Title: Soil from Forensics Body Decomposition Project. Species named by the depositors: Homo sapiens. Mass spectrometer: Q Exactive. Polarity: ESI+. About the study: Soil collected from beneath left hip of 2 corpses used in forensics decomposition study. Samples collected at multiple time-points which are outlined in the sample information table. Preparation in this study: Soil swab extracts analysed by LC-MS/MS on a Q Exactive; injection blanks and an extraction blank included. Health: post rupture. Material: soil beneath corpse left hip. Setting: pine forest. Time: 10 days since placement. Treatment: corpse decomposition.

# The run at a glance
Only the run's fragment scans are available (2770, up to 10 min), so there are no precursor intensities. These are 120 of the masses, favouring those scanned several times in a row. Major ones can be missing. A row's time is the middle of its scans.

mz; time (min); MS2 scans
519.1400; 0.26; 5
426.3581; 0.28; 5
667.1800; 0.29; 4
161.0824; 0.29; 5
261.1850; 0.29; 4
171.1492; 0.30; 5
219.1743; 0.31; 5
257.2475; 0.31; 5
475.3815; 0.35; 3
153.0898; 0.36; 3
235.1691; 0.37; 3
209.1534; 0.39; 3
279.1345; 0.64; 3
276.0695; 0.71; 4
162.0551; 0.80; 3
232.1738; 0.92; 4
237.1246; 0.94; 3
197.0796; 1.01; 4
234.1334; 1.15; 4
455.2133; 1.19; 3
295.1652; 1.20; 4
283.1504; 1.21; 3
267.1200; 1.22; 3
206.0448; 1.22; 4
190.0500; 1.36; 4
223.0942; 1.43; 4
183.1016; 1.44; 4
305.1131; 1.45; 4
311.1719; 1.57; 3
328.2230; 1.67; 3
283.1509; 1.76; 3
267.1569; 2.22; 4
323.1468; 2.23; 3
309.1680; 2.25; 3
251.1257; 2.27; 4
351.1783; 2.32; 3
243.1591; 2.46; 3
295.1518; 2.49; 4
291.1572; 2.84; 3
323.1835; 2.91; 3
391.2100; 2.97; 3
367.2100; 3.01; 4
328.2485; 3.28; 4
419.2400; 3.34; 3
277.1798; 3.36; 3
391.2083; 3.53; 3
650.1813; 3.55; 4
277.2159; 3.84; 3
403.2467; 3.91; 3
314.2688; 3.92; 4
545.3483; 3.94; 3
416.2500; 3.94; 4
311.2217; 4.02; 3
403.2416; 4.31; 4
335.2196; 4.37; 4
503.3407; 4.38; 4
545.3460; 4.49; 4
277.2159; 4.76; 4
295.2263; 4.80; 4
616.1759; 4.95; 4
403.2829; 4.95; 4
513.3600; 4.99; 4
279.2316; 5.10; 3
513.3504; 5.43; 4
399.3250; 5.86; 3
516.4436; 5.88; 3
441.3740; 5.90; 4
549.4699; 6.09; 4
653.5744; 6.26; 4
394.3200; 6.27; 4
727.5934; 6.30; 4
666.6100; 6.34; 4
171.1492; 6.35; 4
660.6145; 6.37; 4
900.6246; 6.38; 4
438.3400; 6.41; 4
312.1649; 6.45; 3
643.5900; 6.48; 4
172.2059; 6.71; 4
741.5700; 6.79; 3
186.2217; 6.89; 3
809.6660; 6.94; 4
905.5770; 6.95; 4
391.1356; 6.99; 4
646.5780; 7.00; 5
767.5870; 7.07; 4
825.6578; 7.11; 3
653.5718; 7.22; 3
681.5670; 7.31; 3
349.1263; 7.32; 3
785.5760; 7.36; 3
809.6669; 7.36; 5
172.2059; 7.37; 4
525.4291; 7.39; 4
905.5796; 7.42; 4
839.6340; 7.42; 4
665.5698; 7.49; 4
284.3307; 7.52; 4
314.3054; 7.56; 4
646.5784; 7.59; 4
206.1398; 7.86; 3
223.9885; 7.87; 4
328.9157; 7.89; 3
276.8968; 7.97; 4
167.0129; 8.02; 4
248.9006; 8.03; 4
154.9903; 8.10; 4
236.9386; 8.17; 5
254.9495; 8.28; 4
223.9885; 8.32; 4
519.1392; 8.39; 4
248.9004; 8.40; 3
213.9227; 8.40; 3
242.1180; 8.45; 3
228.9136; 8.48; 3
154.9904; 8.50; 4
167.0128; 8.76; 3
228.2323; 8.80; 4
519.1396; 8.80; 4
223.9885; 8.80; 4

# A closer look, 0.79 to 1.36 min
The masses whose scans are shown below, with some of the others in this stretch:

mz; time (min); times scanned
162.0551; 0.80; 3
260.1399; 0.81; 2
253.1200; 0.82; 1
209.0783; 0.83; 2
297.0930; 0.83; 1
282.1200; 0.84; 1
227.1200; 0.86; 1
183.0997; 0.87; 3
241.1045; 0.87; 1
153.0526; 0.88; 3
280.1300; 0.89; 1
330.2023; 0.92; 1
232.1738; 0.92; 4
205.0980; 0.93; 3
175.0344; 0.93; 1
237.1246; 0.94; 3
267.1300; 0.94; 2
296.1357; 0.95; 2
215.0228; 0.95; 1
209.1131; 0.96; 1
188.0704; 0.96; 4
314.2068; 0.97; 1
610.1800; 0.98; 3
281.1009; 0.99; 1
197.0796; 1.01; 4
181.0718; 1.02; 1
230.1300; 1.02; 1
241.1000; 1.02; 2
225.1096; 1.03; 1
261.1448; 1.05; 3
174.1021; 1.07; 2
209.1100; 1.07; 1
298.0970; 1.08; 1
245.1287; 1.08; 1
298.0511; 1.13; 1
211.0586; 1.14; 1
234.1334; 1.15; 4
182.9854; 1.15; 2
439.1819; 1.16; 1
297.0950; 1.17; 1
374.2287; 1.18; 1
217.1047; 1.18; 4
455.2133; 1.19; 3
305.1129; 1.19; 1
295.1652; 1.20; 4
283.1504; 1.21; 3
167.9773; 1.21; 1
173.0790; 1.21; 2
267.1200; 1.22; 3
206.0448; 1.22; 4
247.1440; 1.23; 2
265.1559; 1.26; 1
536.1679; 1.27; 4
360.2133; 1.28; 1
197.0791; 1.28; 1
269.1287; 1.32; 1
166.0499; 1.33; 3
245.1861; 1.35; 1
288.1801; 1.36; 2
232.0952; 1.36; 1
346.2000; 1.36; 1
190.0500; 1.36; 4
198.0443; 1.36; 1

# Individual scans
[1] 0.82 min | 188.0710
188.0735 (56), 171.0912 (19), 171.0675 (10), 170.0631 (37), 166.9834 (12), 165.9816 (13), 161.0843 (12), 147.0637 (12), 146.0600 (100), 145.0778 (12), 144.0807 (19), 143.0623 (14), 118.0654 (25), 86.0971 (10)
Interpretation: Losses from the precursor: C2H2O to 146.0600, CO2 to 144.0807. Small ions: 144.0807 C10H10N+, 118.0654 C8H8N+.

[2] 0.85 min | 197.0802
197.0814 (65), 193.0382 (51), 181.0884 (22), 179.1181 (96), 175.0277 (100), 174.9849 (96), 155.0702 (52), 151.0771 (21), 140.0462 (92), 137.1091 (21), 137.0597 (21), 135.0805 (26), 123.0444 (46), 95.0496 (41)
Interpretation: Likely formula C10H12O4 ([M+H]+, ion C10H13O4+).

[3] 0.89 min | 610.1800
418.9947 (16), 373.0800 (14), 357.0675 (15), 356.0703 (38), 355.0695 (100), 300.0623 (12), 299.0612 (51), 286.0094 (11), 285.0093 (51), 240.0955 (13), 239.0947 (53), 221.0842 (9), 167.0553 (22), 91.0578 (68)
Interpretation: Likely siloxane background ion. (p = 0.95)

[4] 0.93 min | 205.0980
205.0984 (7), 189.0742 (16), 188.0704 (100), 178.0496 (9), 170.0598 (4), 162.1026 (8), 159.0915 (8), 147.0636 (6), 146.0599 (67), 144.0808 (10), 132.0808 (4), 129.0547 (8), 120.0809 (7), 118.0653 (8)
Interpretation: C11H12N2O2, [M+H]+: Tryptophan or an isomer (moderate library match). NC(Cc1c[nH]c2ccccc12)C(=O)O The isomer O=C(O)CNCc1c[nH]c2ccccc12 fits about as well.
Peak formulas, by exact mass: 205.0984 C11H13N2O2+ (precursor); 188.0704 C11H10NO2+ (NH3 lost); 170.0598 C11H8NO+ (H2O + NH3 lost); 159.0915 C10H11N2+ (CH2O2 lost); 146.0599 C9H8NO+ (C2H5NO lost); 144.0808 C10H10N+ (CH3NO2 lost); 132.0808 C9H10N+ (C2H3NO2 lost); 118.0653 C8H8N+ (C3H5NO2 lost)

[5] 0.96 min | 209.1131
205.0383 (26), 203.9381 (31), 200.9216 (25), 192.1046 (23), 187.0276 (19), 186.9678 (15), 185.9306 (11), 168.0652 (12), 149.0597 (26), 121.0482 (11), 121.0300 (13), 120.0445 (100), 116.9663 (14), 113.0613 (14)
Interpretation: Best ion formula, uncertain: C10H18NaO3+. The call may need more than this one scan. Much of the strong signal is not assigned to this ion.

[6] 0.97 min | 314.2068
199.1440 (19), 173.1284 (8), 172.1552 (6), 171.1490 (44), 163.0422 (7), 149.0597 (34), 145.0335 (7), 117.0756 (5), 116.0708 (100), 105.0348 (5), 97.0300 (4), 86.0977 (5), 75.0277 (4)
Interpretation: Tentatively Val-Val-Pro, CC(C)C(N)C(=O)NC(C(=O)N1CCCC1C(=O)O)C(C)C or a related isomer (C15H27N3O4, [M+H]+). (p = 0.63). Likely class: Carboxylic acids and derivatives.
Peak formulas, by exact mass: 199.1440 C10H19N2O2+; 173.1284 C8H17N2O2+; 171.1490 C9H19N2O+; 149.0597 C9H9O2+; 116.0708 C5H10NO2+; 105.0348 C7H5O+

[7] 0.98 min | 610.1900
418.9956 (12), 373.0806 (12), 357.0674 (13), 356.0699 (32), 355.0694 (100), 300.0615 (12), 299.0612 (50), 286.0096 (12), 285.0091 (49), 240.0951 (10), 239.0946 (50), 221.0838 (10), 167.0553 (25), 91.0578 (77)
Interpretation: Likely siloxane background ion. (p = 0.95)

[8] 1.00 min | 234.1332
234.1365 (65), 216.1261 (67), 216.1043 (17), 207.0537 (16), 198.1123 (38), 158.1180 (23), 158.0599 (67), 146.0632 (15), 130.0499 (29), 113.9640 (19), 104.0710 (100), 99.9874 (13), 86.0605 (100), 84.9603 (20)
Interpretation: Losses from the precursor: 2 H2O to 198.1123. Small ions: 130.0499 C5H8NO3+, 104.0710 C4H10NO2+, 86.0605 C4H8NO+.

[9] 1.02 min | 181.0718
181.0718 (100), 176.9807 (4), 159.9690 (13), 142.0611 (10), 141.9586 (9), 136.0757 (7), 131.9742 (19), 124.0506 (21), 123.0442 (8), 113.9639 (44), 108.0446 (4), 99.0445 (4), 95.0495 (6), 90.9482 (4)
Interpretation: Best ion formula, uncertain: C7H9N4O2+. The call may need more than this one scan.

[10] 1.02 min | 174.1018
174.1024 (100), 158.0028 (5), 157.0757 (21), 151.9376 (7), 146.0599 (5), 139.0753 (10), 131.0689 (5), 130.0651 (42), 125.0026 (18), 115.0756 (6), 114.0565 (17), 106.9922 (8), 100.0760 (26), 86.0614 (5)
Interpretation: Likely formula C10H11N3 ([M+H]+, ion C10H12N3+).

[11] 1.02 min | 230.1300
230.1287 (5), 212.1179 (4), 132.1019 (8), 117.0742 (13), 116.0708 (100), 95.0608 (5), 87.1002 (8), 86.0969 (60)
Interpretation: Best ion formula, uncertain: C13H16N3O+. The call may need more than this one scan. Much of the strong signal is not assigned to this ion.

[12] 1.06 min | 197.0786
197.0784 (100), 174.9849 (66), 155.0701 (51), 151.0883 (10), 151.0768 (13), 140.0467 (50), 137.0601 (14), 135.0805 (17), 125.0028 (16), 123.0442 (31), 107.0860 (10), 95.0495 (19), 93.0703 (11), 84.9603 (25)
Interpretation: Best ion formula, uncertain: C8H14NaO4+.

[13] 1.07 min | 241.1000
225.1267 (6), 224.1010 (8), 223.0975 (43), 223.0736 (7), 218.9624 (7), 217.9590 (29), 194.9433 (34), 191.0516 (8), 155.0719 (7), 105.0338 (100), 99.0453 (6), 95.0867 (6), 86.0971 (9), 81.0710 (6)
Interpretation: Small ions: 99.0453 C5H7O2+, 95.0867 C7H11+, 86.0971 C5H12N+, 81.0710 C6H9+.

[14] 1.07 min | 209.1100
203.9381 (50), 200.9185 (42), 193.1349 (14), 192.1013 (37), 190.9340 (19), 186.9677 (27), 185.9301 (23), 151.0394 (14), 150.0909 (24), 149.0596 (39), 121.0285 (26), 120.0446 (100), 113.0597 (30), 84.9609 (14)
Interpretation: Unassigned.

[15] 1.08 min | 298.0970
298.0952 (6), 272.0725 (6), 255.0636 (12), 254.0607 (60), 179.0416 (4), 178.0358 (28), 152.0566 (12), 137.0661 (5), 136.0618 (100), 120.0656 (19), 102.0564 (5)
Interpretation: [M+H]+ of C11H15N5O3S, probably 5'-methylthioadenosine, CSCC1OC(n2cnc3c(N)ncnc32)C(O)C1O. (p = 0.80).
Peak formulas, by exact mass: 298.0952 C11H16N5O3S+ (precursor); 254.0607 C10H12N3O3S+ (CH4N2 lost); 178.0358 C6H4N5O2+; 152.0566 C5H6N5O+; 136.0618 C5H6N5+ protonated adenine; 120.0656 C4H10NO3+
Structure candidates for C11H15N5O3S [M+H]+, most likely first: 5'-methylthioadenosine, CSCC1OC(n2cnc3c(N)ncnc32)C(O)C1O 0.80; CSC1C(O)C(CO)OC1n1cnc2c(N)ncnc21 0.08; not listed 0.12

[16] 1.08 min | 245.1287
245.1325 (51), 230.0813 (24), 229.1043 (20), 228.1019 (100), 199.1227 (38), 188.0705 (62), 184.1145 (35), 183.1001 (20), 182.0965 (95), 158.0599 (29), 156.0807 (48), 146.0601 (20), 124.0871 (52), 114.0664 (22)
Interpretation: Losses from the precursor: NH3 to 228.1019. Formula candidates: C14H17N2O2+ 0.95. If C14H17N2O2+: fragment formulas: 228.1019 C14H14NO2+, 199.1227 C13H15N2+, 188.0705 C11H10NO2+, 182.0965 C13H12N+, 158.0599 C10H8NO+, 156.0807 C11H10N+, 146.0601 C9H8NO+.

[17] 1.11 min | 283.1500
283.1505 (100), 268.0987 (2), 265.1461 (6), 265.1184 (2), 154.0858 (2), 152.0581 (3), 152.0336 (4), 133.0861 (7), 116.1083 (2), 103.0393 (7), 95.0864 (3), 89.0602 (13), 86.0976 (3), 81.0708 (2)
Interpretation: Small ions: 116.1083 C6H14NO+, 103.0393 C4H7O3+, 95.0864 C7H11+, 89.0602 C4H9O2+, 86.0976 C5H12N+, 81.0708 C6H9+. Possible markers: 89.0602 (polyethylene glycol unit), 86.0976 (leucine or isoleucine immonium). Formula candidates: C10H23N2O7+ 0.19.

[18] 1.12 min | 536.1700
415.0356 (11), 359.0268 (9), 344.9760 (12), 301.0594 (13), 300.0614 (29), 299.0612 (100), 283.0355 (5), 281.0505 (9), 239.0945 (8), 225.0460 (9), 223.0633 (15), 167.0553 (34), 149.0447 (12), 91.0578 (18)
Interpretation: Likely siloxane background ion. (p = 0.95)

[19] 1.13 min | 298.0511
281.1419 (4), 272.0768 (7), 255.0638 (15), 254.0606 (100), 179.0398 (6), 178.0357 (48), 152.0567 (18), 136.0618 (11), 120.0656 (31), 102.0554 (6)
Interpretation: Small ions: 102.0554 C4H8NO2+.

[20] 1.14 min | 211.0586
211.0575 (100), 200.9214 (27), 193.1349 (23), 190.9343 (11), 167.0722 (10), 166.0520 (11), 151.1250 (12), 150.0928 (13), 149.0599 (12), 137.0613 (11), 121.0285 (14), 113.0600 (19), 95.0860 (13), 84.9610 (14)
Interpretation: Unassigned.

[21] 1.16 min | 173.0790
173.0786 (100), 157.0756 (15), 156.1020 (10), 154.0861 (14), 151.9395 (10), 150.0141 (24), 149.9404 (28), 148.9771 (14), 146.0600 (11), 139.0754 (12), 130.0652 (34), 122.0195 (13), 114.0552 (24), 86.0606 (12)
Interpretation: Best ion formula, uncertain: C6H14NaO4+. The call may need more than this one scan. Much of the strong signal is not assigned to this ion.

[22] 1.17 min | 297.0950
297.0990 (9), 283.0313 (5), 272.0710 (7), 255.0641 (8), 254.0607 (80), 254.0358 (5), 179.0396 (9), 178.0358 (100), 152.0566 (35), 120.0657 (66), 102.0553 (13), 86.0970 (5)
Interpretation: Small ions: 120.0657 C4H10NO3+, 102.0553 C4H8NO2+.

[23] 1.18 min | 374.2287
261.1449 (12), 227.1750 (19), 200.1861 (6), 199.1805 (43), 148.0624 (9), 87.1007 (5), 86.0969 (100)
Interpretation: Tentatively Ile-Ile-Glu, CCC(C)C(N)C(=O)NC(C(=O)NC(CCC(=O)O)C(=O)O)C(C)CC or a related isomer (C17H31N3O6, [M+H]+). (p = 0.51).
Peak formulas, by exact mass: 261.1449 C11H21N2O5+; 227.1750 C12H23N2O2+; 199.1805 C11H23N2O+; 86.0969 C5H12N+
Structure candidates for C17H31N3O6 [M+H]+, most likely first: Ile-Ile-Glu, CCC(C)C(N)C(=O)NC(C(=O)NC(CCC(=O)O)C(=O)O)C(C)CC 0.16; Leu-Leu-Glu, CC(C)CC(N)C(=O)NC(CC(C)C)C(=O)NC(CCC(=O)O)C(=O)O 0.10; Ile-Leu-Glu, CCC(C)C(N)C(=O)NC(CC(C)C)C(=O)NC(CCC(=O)O)C(=O)O 0.07; Leu-Ile-Glu, CCC(C)C(NC(=O)C(N)CC(C)C)C(=O)NC(CCC(=O)O)C(=O)O 0.05; not listed 0.62

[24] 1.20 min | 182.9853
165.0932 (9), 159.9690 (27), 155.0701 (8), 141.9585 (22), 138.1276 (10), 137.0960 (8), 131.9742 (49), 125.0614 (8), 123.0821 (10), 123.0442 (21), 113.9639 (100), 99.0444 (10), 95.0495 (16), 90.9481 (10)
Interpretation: Likely iron adduct ion: FeC5H7N2O2+. A better scan would help confirm this. (p = 0.76)

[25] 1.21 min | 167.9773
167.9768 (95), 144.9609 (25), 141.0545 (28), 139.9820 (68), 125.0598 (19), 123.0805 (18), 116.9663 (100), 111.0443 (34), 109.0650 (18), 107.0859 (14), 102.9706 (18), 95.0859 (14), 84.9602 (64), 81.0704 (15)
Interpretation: Likely inorganic or metal-containing ion. (p = 0.80)

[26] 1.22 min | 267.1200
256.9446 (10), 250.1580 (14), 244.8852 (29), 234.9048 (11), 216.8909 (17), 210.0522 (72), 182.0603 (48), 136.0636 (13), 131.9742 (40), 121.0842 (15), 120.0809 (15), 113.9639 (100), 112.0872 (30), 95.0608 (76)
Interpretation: Small ions: 120.0809 C8H10N+.

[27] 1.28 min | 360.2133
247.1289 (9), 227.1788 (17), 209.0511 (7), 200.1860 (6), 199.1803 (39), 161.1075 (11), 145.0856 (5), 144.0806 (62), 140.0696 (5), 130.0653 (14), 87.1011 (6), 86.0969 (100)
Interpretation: Best ion formula, uncertain: C16H30N3O6+. (p = 0.58).
Peak formulas, by exact mass: 247.1289 C10H19N2O5+; 199.1803 C11H23N2O+; 161.1075 C10H13N2+; 144.0806 C10H10N+; 130.0653 C9H8N+; 86.0969 C5H12N+
Structure candidates for C16H29N3O6 [M+H]+, most likely first: Leu-Leu-Asp, CC(C)CC(N)C(=O)NC(CC(C)C)C(=O)NC(CC(=O)O)C(=O)O 0.21; Leu-Asp-Leu, CC(C)CC(N)C(=O)NC(CC(=O)O)C(=O)NC(CC(C)C)C(=O)O 0.07; Leu-Ile-Asp, CCC(C)C(NC(=O)C(N)CC(C)C)C(=O)NC(CC(=O)O)C(=O)O 0.06; Ile-Leu-Asp, CCC(C)C(N)C(=O)NC(CC(C)C)C(=O)NC(CC(=O)O)C(=O)O 0.05; Leu-Asp-Ile, CCC(C)C(NC(=O)C(CC(=O)O)NC(=O)C(N)CC(C)C)C(=O)O 0.05; not listed 0.56

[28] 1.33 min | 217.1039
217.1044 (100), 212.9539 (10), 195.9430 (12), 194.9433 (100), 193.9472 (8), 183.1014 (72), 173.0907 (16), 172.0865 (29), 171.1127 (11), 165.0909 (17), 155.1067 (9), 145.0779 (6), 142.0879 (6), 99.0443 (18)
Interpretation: Likely inorganic or metal-containing ion. A better scan would help confirm this. (p = 0.78)

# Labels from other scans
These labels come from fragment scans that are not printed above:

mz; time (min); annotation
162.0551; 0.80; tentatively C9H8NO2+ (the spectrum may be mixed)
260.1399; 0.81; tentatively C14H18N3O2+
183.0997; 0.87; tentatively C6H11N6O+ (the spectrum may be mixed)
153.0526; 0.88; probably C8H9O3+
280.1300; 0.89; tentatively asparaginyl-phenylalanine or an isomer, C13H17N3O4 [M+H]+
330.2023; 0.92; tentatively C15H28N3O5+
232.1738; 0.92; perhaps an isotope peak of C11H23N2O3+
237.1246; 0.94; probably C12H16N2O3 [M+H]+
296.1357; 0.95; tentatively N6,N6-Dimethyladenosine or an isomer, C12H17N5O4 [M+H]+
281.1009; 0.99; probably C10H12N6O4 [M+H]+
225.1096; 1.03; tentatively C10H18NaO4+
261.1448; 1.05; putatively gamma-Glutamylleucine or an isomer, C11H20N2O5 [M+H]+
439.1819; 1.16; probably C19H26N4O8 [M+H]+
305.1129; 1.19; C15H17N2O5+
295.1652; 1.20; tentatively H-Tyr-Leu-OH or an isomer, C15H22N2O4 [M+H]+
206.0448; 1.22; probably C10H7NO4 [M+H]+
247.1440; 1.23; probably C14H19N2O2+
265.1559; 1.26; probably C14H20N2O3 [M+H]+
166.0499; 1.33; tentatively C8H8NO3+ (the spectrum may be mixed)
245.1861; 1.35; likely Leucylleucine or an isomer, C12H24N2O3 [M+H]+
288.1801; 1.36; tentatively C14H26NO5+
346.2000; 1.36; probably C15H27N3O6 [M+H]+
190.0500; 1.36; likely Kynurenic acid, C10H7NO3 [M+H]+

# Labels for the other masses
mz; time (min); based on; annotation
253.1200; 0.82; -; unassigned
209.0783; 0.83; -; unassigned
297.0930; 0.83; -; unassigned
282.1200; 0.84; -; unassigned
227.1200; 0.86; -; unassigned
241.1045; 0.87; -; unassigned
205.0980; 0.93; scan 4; tentatively Tryptophan or an isomer, C11H12N2O2 [M+H]+
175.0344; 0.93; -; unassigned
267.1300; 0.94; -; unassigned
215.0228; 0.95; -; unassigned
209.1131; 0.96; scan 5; tentatively C10H18NaO3+ (the spectrum may be mixed)
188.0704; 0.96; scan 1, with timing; probably [M+H-NH3]+ of the molecule that gives 205.0980 (tentatively Tryptophan or an isomer)
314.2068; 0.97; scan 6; tentatively Val-Val-Pro or an isomer, C15H27N3O4 [M+H]+
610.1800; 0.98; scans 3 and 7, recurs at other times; probably a siloxane background ion (perhaps background, or a peak's tail)
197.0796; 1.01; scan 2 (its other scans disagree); probably C10H12O4 [M+H]+
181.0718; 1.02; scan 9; tentatively C7H9N4O2+
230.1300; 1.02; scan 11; tentatively C13H16N3O+ (the spectrum may be mixed)
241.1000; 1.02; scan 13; unassigned
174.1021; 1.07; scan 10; probably C10H11N3 [M+H]+
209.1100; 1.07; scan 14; unassigned
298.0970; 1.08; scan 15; likely 5'-methylthioadenosine, C11H15N5O3S [M+H]+
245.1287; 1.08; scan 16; unassigned
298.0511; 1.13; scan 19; unassigned
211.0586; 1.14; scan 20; unassigned
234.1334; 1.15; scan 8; unassigned
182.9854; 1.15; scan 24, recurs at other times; probably an iron adduct ion (perhaps background, or a peak's tail)
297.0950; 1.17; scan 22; unassigned
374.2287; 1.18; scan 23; tentatively Ile-Ile-Glu or an isomer, C17H31N3O6 [M+H]+
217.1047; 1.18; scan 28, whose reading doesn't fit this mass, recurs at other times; unassigned (perhaps background, or a peak's tail)
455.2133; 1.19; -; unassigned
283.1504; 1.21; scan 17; unassigned
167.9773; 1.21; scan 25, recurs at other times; probably an inorganic or metal-containing ion (perhaps background, or a peak's tail)
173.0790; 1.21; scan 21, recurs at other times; tentatively C6H14NaO4+ (the spectrum may be mixed) (perhaps background, or a peak's tail)
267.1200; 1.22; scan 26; unassigned
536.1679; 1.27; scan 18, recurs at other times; probably a siloxane background ion (perhaps background, or a peak's tail)
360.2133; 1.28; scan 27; tentatively C16H30N3O6+
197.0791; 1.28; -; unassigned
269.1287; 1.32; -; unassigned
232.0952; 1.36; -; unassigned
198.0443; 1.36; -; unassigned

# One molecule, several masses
- At 0.93 min, 2 masses probably come from one molecule, tentatively Tryptophan or an isomer (C11H12N2O2): 205.0980 [M+H]+ and 188.0704 [M+H-NH3]+.